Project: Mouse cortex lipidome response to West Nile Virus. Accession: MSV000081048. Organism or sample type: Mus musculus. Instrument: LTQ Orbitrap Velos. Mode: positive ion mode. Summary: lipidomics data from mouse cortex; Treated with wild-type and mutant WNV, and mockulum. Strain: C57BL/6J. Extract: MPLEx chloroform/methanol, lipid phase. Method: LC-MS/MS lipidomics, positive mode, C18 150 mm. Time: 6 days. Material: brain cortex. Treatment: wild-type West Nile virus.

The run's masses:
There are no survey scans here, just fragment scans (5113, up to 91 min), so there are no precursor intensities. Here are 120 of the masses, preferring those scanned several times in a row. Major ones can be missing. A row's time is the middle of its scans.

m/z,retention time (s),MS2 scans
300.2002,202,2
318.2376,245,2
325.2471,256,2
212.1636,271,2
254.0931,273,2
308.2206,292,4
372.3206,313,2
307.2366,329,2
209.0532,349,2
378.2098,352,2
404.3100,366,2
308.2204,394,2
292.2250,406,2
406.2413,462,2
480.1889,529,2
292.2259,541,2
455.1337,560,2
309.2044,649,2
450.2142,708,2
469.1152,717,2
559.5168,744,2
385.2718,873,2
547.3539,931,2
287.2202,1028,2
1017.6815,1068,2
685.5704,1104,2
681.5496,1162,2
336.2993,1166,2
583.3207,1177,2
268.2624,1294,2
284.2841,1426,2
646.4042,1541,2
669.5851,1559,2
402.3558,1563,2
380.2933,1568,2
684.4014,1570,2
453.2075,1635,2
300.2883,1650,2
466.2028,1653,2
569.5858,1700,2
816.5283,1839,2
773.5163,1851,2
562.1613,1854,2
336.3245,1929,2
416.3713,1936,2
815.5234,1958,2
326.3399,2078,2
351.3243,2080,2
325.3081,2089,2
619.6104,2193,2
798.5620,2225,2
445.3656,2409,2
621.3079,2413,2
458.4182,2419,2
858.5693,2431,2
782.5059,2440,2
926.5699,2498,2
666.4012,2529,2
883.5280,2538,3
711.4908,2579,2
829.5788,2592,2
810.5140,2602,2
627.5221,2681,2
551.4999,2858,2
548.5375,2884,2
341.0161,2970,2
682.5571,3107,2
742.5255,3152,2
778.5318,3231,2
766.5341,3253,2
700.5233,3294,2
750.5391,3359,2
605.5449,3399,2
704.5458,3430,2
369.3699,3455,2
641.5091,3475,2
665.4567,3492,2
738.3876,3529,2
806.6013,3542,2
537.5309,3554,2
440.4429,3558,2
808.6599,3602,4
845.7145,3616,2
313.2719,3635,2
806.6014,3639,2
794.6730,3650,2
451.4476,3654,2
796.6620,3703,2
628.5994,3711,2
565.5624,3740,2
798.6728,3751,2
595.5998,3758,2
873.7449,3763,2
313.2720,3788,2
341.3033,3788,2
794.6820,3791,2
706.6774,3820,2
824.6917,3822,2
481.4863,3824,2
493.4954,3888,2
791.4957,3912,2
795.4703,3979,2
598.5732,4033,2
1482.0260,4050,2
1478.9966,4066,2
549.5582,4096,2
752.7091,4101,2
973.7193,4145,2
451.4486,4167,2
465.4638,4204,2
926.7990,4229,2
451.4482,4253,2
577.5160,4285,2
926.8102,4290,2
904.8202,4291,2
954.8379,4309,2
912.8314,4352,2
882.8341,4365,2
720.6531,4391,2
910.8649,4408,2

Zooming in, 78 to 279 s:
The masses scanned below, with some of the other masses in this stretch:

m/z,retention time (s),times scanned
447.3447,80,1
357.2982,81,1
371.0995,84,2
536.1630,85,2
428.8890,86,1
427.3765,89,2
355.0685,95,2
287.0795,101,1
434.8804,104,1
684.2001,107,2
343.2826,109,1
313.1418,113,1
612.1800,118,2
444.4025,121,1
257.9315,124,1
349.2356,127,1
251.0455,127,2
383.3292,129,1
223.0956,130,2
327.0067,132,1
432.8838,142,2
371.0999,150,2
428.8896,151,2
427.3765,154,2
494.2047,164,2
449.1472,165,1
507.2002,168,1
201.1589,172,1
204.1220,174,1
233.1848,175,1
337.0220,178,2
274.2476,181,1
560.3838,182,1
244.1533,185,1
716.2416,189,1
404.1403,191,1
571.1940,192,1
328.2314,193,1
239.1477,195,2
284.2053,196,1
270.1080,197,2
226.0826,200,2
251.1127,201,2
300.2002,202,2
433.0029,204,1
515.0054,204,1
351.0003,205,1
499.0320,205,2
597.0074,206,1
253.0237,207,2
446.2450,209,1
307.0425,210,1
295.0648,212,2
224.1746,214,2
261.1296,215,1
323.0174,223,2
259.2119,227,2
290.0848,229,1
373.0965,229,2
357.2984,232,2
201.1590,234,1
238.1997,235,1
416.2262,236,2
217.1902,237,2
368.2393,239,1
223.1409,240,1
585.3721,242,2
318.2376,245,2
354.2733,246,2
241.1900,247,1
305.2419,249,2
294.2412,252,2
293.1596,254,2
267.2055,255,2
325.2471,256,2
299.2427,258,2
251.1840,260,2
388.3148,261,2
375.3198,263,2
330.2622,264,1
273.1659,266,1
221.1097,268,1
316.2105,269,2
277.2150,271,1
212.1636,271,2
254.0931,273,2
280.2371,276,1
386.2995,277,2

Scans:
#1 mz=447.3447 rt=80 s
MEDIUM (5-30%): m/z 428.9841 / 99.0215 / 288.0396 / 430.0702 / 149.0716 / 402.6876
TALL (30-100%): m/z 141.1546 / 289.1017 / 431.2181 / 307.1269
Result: Tentative composition C28H47O4+. A better scan would help confirm this. Much of the strong signal is not assigned to this ion.

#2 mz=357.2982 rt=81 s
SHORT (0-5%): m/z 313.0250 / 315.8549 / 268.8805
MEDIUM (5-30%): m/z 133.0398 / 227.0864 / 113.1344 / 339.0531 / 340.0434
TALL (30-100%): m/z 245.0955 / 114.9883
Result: Tentative composition C21H41O4+. A better scan would help confirm this. Much of the strong signal is not assigned to this ion.

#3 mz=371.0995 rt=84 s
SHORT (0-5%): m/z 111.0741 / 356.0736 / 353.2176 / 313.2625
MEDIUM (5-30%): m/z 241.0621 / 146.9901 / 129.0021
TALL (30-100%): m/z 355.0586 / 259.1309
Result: Reads as siloxane background ion. A better scan would help confirm this.

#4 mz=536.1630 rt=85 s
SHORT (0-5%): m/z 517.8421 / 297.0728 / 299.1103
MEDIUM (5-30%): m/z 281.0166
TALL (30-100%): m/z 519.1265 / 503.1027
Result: Reads as siloxane background ion. A better scan would help confirm this.

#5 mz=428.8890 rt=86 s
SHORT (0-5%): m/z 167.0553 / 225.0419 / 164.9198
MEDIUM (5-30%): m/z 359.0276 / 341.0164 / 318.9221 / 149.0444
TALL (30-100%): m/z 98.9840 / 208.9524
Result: [M+H]+ of C9H15Cl6O4P; probably Tris(1,3-dichloro-2-propyl) phosphate, O=P(OC(CCl)CCl)(OC(CCl)CCl)OC(CCl)CCl or a near isomer. Class: Organic phosphoric acids and derivatives.
Peak assignments:
m/z 208.9524 C3H8Cl2O4P+
Ranked candidates for C9H15Cl6O4P [M+H]+:
Tris(1,3-dichloro-2-propyl) phosphate, O=P(OC(CCl)CCl)(OC(CCl)CCl)OC(CCl)CCl: 40%
none of these: 60%

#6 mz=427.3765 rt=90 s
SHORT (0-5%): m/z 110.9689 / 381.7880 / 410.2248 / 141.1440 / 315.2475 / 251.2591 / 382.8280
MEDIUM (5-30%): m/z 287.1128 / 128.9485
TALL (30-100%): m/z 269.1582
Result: Composition C26H51O4+; not identified further. A better scan would help confirm this. Much of the strong signal is not assigned to this ion.

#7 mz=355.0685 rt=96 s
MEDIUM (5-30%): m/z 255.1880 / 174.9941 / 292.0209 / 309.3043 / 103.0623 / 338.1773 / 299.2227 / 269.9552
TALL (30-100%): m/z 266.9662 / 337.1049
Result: Reads as siloxane background ion. A better scan would help confirm this.

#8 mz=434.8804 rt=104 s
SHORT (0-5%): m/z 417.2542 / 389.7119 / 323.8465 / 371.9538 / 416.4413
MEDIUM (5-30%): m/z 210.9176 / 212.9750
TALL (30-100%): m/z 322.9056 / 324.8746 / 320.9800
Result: Reads as inorganic or metal-containing ion.

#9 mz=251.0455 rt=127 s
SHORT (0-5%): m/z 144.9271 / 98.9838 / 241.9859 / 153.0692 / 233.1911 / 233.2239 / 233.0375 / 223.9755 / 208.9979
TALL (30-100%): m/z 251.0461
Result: Reads as inorganic or metal-containing ion.

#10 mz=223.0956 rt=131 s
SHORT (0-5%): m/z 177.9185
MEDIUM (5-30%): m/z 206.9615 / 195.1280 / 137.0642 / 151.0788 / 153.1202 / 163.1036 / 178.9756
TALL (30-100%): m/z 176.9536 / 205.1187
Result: Tentative composition C12H15O4+. Another ion of the same compound would help confirm this. Much of the strong signal is not assigned to this ion.

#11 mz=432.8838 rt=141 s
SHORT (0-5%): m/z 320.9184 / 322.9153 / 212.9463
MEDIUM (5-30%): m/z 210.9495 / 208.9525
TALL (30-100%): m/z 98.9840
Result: Reads as inorganic or metal-containing ion.

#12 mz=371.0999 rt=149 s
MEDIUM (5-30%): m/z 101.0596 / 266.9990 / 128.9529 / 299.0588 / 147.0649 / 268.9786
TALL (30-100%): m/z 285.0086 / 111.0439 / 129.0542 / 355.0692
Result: Reads as siloxane background ion.

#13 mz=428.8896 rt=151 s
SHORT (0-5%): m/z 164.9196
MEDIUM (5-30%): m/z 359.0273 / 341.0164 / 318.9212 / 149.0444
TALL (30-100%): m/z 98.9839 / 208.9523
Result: [M+H]+ of C9H15Cl6O4P; probably Tris(1,3-dichloro-2-propyl) phosphate, O=P(OC(CCl)CCl)(OC(CCl)CCl)OC(CCl)CCl or a near isomer. Class: Organic phosphoric acids and derivatives.
Peak assignments:
m/z 208.9523 C3H8Cl2O4P+
Ranked candidates for C9H15Cl6O4P [M+H]+:
Tris(1,3-dichloro-2-propyl) phosphate, O=P(OC(CCl)CCl)(OC(CCl)CCl)OC(CCl)CCl: 40%
none of these: 60%

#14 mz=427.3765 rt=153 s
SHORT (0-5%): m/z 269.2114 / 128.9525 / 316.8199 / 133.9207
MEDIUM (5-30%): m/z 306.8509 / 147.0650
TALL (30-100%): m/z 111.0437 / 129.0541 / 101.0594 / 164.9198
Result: Ion C26H51O4+, likely [M+H]+ of C26H50O4; structure open. Class: Fatty Acyls.
Peak assignments:
m/z 101.0594 C5H9O2+
m/z 111.0437 C6H7O2+
m/z 129.0541 C6H9O3+
m/z 147.0650 C6H11O4+
m/z 269.2114 C16H29O3+ (C10H22O lost)
Ranked candidates for C26H50O4 [M+H]+:
bis(8-methylnonyl) hexanedioate, CC(C)CCCCCCCOC(=O)CCCCC(=O)OCCCCCCCC(C)C: 21%
didecyl hexanedioate, CCCCCCCCCCOC(=O)CCCCC(=O)OCCCCCCCCCC: 8%
bis(5-methyl-2-propan-2-ylhexyl) hexanedioate, CC(C)CCC(COC(=O)CCCCC(=O)OCC(CCC(C)C)C(C)C)C(C)C: 3%
none of these: 68%

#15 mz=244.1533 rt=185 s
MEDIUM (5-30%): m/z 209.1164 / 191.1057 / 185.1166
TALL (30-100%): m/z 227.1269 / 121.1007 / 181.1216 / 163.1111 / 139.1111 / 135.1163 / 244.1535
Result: Composition C12H22NO4+; not identified further.
Peak assignments:
m/z 121.1007 C9H13+ (C3H9NO4 lost)
m/z 135.1163 C10H15+ (C2H7NO4 lost)
m/z 139.1111 C9H15O+ (C3H7NO3 lost)
m/z 163.1111 C11H15O+
m/z 181.1216 C11H17O2+ (CH5NO2 lost)
m/z 185.1166 C10H17O3+ (C2H5NO lost)
m/z 191.1057 C12H15O2+ (2 H2O + NH3 lost)
m/z 209.1164 C12H17O3+ (H2O + NH3 lost)
m/z 227.1269 C12H19O4+ (NH3 lost)
m/z 244.1535 C12H22NO4+ precursor

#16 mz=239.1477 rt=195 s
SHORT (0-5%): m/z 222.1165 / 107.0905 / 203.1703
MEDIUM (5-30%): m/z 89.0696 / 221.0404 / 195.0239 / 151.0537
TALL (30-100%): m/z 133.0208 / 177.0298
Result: Composition C10H23O6+; not identified further. A better scan would help confirm this. Much of the strong signal is not assigned to this ion.

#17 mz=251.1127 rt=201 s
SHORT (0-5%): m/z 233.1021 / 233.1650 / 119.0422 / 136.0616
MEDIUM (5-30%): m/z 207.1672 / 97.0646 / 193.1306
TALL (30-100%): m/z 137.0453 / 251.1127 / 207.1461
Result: Small ions: 137.0453 C5H5N4O+, 97.0646 C6H9O+. Formula: undetermined. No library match.

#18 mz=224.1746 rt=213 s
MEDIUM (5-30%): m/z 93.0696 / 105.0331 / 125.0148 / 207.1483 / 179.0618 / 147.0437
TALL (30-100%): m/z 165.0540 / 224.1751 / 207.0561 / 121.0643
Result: Losses from the precursor: NH3 to 207.1483. Small ions: 93.0696 C7H9+. Formula: undetermined. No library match.

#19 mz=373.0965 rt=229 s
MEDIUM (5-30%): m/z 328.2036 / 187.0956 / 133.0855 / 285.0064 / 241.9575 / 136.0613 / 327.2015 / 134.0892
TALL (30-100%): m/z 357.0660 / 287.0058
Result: Small ions: 133.0855 C6H13O3+. Formula: undetermined. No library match.

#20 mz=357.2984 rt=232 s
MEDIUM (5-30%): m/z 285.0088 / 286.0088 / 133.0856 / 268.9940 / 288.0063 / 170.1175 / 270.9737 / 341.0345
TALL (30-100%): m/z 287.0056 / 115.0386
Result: Ion C21H41O4+, likely [M+H]+ of C21H40O4; structure open.

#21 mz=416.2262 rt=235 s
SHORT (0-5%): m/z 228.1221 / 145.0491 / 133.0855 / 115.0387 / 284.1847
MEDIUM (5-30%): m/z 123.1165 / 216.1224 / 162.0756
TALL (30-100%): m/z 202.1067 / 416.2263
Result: Ion C20H34NO8+, likely [M+H]+ of C20H33NO8; structure open.
Peak assignments:
m/z 123.1165 C9H15+
m/z 162.0756 C6H12NO4+
m/z 202.1067 C9H16NO4+
m/z 216.1224 C10H18NO4+
m/z 416.2263 C20H34NO8+ precursor
Ranked candidates for C20H33NO8 [M+H]+:
COC(=O)CCC(=O)OC1CC(C)(C)N(CCOC(=O)CCC(=O)O)C(C)(C)C1 (in silico): 21%
none of these: 79%

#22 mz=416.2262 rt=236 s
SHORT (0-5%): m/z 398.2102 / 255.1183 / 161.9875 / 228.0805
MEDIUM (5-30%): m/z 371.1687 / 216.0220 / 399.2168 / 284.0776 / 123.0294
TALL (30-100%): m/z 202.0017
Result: Composition C20H34NO8+; not identified further. A better scan would help confirm this. Much of the strong signal is not assigned to this ion.

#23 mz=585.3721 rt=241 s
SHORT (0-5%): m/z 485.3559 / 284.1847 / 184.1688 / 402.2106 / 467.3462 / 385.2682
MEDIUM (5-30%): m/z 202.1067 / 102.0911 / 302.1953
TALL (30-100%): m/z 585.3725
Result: Ion C30H53N2O9+, likely [M+H]+ of C30H52N2O9; structure open.
Peak assignments:
m/z 102.0911 C5H12NO+
m/z 184.1688 C11H22NO+
m/z 202.1067 C9H16NO4+
m/z 284.1847 C15H26NO4+
m/z 302.1953 C15H28NO5+
m/z 385.2682 C20H37N2O5+
m/z 402.2106 C19H32NO8+ (C11H21NO lost)
m/z 467.3462 C26H47N2O5+ (C4H6O4 lost)
m/z 485.3559 C26H49N2O6+ (C4H4O3 lost)
m/z 585.3725 C30H53N2O9+ precursor

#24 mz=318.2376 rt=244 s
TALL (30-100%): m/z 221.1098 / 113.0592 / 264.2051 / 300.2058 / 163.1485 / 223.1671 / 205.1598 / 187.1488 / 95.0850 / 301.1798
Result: Small ions: 95.0850 C7H11+. Formula: undetermined. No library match.

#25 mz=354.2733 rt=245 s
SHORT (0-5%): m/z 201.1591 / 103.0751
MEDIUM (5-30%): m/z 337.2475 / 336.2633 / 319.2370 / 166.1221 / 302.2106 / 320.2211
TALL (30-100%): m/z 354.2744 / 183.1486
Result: Ion C19H36N3O3+, likely [M+H]+ of C19H35N3O3; structure open.
Peak assignments:
m/z 103.0751 C5H11O2+
m/z 166.1221 C10H16NO+ (C9H20N2O2 lost)
m/z 183.1486 C10H19N2O+ (C9H17NO2 lost)
m/z 201.1591 C10H21N2O2+ (C9H15NO lost)
m/z 319.2370 C19H31N2O2+ (H2O + NH3 lost)
m/z 336.2633 C19H34N3O2+ (H2O lost)
m/z 337.2475 C19H33N2O3+ (NH3 lost)
m/z 354.2744 C19H36N3O3+ precursor

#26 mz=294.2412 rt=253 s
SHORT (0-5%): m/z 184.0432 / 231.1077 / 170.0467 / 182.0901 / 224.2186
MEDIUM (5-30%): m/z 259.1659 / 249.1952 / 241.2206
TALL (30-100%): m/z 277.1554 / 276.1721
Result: Composition C18H32NO2+; not identified further. A better scan would help confirm this. Much of the strong signal is not assigned to this ion.

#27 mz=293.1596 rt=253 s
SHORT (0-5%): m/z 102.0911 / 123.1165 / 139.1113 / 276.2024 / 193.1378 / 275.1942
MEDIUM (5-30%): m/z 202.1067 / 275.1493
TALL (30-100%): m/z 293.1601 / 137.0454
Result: Tentative formulas, best first: C14H21N4O3+ 0.84. Top candidate: [M+H]+ of C14H20N4O3. Assuming C14H21N4O3+: peaks explained: 275.1493 C14H19N4O2+, 139.1113 C9H15O+, 137.0454 C5H5N4O+, 123.1165 C9H15+, 102.0911 C5H12NO+. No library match.

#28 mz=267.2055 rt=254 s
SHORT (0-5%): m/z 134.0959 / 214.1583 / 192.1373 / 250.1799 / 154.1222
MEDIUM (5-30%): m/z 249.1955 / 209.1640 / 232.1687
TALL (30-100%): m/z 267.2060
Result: Composition C15H27N2O2+; not identified further.
Peak assignments:
m/z 134.0959 C9H12N+ (C6H15NO2 lost)
m/z 192.1373 C12H18NO+ (C3H9NO lost)
m/z 209.1640 C12H21N2O+ (C3H6O lost)
m/z 214.1583 C15H20N+ (2 H2O + NH3 lost)
m/z 232.1687 C15H22NO+ (H2O + NH3 lost)
m/z 249.1955 C15H25N2O+ (H2O lost)
m/z 267.2060 C15H27N2O2+ precursor

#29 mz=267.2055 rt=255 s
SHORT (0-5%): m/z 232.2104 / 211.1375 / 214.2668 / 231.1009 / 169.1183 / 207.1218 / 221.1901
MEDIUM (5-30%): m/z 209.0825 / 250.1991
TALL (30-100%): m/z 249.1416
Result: Composition C15H27N2O2+; not identified further. A better scan would help confirm this. Much of the strong signal is not assigned to this ion.

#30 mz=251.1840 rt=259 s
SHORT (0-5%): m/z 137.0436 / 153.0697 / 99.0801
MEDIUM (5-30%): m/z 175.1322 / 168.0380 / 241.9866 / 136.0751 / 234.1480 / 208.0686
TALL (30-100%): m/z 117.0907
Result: Ion C12H27O5+, likely [M+H]+ of C12H26O5; structure open. Class: Organooxygen compounds.
Peak assignments:
m/z 117.0907 C6H13O2+ (C6H14O3 lost)
m/z 137.0436 C4H9O5+ (C8H18 lost)
m/z 175.1322 C9H19O3+ (C3H8O2 lost)
Ranked candidates for C12H26O5 [M+H]+:
Tetrapropylene glycol, CC(O)COC(C)COC(C)COC(C)CO: 42%
CC(O)COC(C)COCC(C)OCC(C)O: 13%
none of these: 45%

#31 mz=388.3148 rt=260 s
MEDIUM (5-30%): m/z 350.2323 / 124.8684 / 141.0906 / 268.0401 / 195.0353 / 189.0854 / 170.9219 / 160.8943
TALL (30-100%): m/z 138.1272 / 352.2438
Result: Small ions: 141.0906 C8H13O2+, 138.1272 C9H16N+. Formula: undetermined. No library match.

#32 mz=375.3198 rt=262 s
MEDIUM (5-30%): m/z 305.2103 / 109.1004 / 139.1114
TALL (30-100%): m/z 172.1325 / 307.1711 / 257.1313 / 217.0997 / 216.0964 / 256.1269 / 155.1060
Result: Small ions: 139.1114 C9H15O+, 109.1004 C8H13+. Formula: undetermined. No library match.

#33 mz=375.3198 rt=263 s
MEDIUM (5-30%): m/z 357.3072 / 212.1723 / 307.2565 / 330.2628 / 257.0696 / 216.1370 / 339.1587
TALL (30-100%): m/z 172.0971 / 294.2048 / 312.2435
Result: Tentative composition C20H43N2O4+.

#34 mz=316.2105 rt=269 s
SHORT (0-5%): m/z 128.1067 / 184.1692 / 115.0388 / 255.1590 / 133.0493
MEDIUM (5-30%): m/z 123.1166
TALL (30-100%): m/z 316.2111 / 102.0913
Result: Ion C16H30NO5+, likely [M+H]+ of C16H29NO5; structure open. Class: Fatty Acyls.
Peak assignments:
m/z 102.0913 C5H12NO+
m/z 115.0388 C5H7O3+
m/z 123.1166 C9H15+ (C7H15NO5 lost)
m/z 128.1067 C7H14NO+ (C9H16O4 lost)
m/z 184.1692 C11H22NO+ (C5H8O4 lost)
m/z 316.2111 C16H30NO5+ precursor
Ranked candidates for C16H29NO5 [M+H]+:
COC(=O)CCC(=O)OCCN1C(C)(C)CC(O)CC1(C)C: 11%
CC1(C)CC(OC(=O)CCCC(=O)O)CC(C)(C)N1CCO (in silico): 3%
COC(=O)CCC(=O)OC1CC(C)(C)N(CCO)C(C)(C)C1 (in silico): 3%
none of these: 83%

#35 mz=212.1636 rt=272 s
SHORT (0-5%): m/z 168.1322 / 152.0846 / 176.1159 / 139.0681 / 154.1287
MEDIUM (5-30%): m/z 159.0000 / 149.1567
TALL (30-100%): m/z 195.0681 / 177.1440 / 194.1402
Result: Tentative composition C12H22NO2+. Much of the strong signal is not assigned to this ion.

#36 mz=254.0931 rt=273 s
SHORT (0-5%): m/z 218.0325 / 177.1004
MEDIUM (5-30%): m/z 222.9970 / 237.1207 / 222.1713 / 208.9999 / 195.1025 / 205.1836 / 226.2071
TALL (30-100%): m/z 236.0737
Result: Composition C13H17ClNO2+; not identified further. A better scan would help confirm this. Much of the strong signal is not assigned to this ion.

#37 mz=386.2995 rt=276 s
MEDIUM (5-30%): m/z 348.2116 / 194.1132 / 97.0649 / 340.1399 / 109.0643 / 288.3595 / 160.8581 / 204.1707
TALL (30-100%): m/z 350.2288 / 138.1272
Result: Small ions: 138.1272 C9H16N+, 97.0649 C6H9O+. Formula: undetermined. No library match.

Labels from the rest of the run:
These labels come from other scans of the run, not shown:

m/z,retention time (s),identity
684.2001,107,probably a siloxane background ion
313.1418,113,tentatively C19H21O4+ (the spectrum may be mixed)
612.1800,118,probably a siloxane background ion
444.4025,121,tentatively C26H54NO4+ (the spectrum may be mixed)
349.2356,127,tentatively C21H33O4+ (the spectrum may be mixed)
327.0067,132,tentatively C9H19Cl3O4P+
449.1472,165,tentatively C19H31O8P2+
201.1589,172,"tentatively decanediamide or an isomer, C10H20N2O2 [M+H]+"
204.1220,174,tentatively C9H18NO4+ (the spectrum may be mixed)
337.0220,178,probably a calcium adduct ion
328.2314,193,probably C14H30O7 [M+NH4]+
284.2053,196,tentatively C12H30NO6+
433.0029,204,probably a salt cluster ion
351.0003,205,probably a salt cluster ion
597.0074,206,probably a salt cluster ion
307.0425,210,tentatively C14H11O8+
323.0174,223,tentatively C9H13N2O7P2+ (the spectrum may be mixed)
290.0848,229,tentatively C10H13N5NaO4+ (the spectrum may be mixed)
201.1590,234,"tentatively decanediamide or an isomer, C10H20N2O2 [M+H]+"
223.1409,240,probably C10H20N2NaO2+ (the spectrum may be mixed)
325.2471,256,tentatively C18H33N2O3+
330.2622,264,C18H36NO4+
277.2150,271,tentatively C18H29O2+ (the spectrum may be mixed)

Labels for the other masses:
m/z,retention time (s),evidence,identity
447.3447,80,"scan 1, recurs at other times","tentatively C28H47O4+ (the spectrum may be mixed) (perhaps background, or a peak's tail)"
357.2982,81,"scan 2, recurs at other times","tentatively C21H41O4+ (the spectrum may be mixed) (perhaps background, or a peak's tail)"
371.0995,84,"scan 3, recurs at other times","probably a siloxane background ion (perhaps background, or a peak's tail)"
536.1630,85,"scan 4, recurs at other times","probably a siloxane background ion (perhaps background, or a peak's tail)"
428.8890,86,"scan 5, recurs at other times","likely Tris(1,3-dichloro-2-propyl) phosphate or an isomer, C9H15Cl6O4P [M+H]+, usually a lab contaminant (perhaps background, or a peak's tail)"
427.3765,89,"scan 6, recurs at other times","probably C26H51O4+ (the spectrum may be mixed) (perhaps background, or a peak's tail)"
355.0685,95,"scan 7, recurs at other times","probably a siloxane background ion (perhaps background, or a peak's tail)"
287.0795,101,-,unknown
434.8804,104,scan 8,probably an inorganic or metal-containing ion
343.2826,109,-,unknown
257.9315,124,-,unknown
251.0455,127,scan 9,probably an inorganic or metal-containing ion
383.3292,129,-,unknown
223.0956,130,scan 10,tentatively C12H15O4+ (the spectrum may be mixed)
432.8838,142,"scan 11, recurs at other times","probably an inorganic or metal-containing ion (perhaps background, or a peak's tail)"
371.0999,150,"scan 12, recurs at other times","probably a siloxane background ion (perhaps background, or a peak's tail)"
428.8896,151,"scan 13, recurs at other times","likely Tris(1,3-dichloro-2-propyl) phosphate or an isomer, C9H15Cl6O4P [M+H]+, usually a lab contaminant (perhaps background, or a peak's tail)"
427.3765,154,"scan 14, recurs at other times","probably C26H50O4 [M+H]+ (perhaps background, or a peak's tail)"
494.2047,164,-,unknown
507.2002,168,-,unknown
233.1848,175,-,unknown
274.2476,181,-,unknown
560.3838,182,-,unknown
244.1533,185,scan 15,C12H22NO4+
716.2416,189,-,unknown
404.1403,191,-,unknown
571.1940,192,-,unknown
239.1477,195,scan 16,probably C10H23O6+ (the spectrum may be mixed)
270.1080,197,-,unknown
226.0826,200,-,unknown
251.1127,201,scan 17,unknown
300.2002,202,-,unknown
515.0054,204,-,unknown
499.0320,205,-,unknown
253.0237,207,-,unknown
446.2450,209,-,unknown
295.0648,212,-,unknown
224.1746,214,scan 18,unknown
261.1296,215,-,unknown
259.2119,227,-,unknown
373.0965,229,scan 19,unknown
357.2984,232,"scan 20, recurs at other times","probably C21H40O4 [M+H]+ (perhaps background, or a peak's tail)"
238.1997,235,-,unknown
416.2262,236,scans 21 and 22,probably C20H33NO8 [M+H]+
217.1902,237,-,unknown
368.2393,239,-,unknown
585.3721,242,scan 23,probably C30H52N2O9 [M+H]+
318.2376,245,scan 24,unknown
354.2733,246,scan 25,probably C19H35N3O3 [M+H]+
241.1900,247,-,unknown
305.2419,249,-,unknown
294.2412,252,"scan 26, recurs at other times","probably C18H32NO2+ (the spectrum may be mixed) (perhaps background, or a peak's tail)"
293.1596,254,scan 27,unknown
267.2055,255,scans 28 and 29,C15H27N2O2+
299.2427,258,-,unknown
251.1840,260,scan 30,probably C12H26O5 [M+H]+
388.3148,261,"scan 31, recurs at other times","unknown (perhaps background, or a peak's tail)"
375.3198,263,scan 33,tentatively C20H43N2O4+
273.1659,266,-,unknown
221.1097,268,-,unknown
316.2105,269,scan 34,probably C16H29NO5 [M+H]+
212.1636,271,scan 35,tentatively C12H22NO2+ (the spectrum may be mixed)
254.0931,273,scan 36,probably C13H17ClNO2+ (the spectrum may be mixed)
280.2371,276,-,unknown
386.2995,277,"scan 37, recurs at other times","unknown (perhaps background, or a peak's tail)"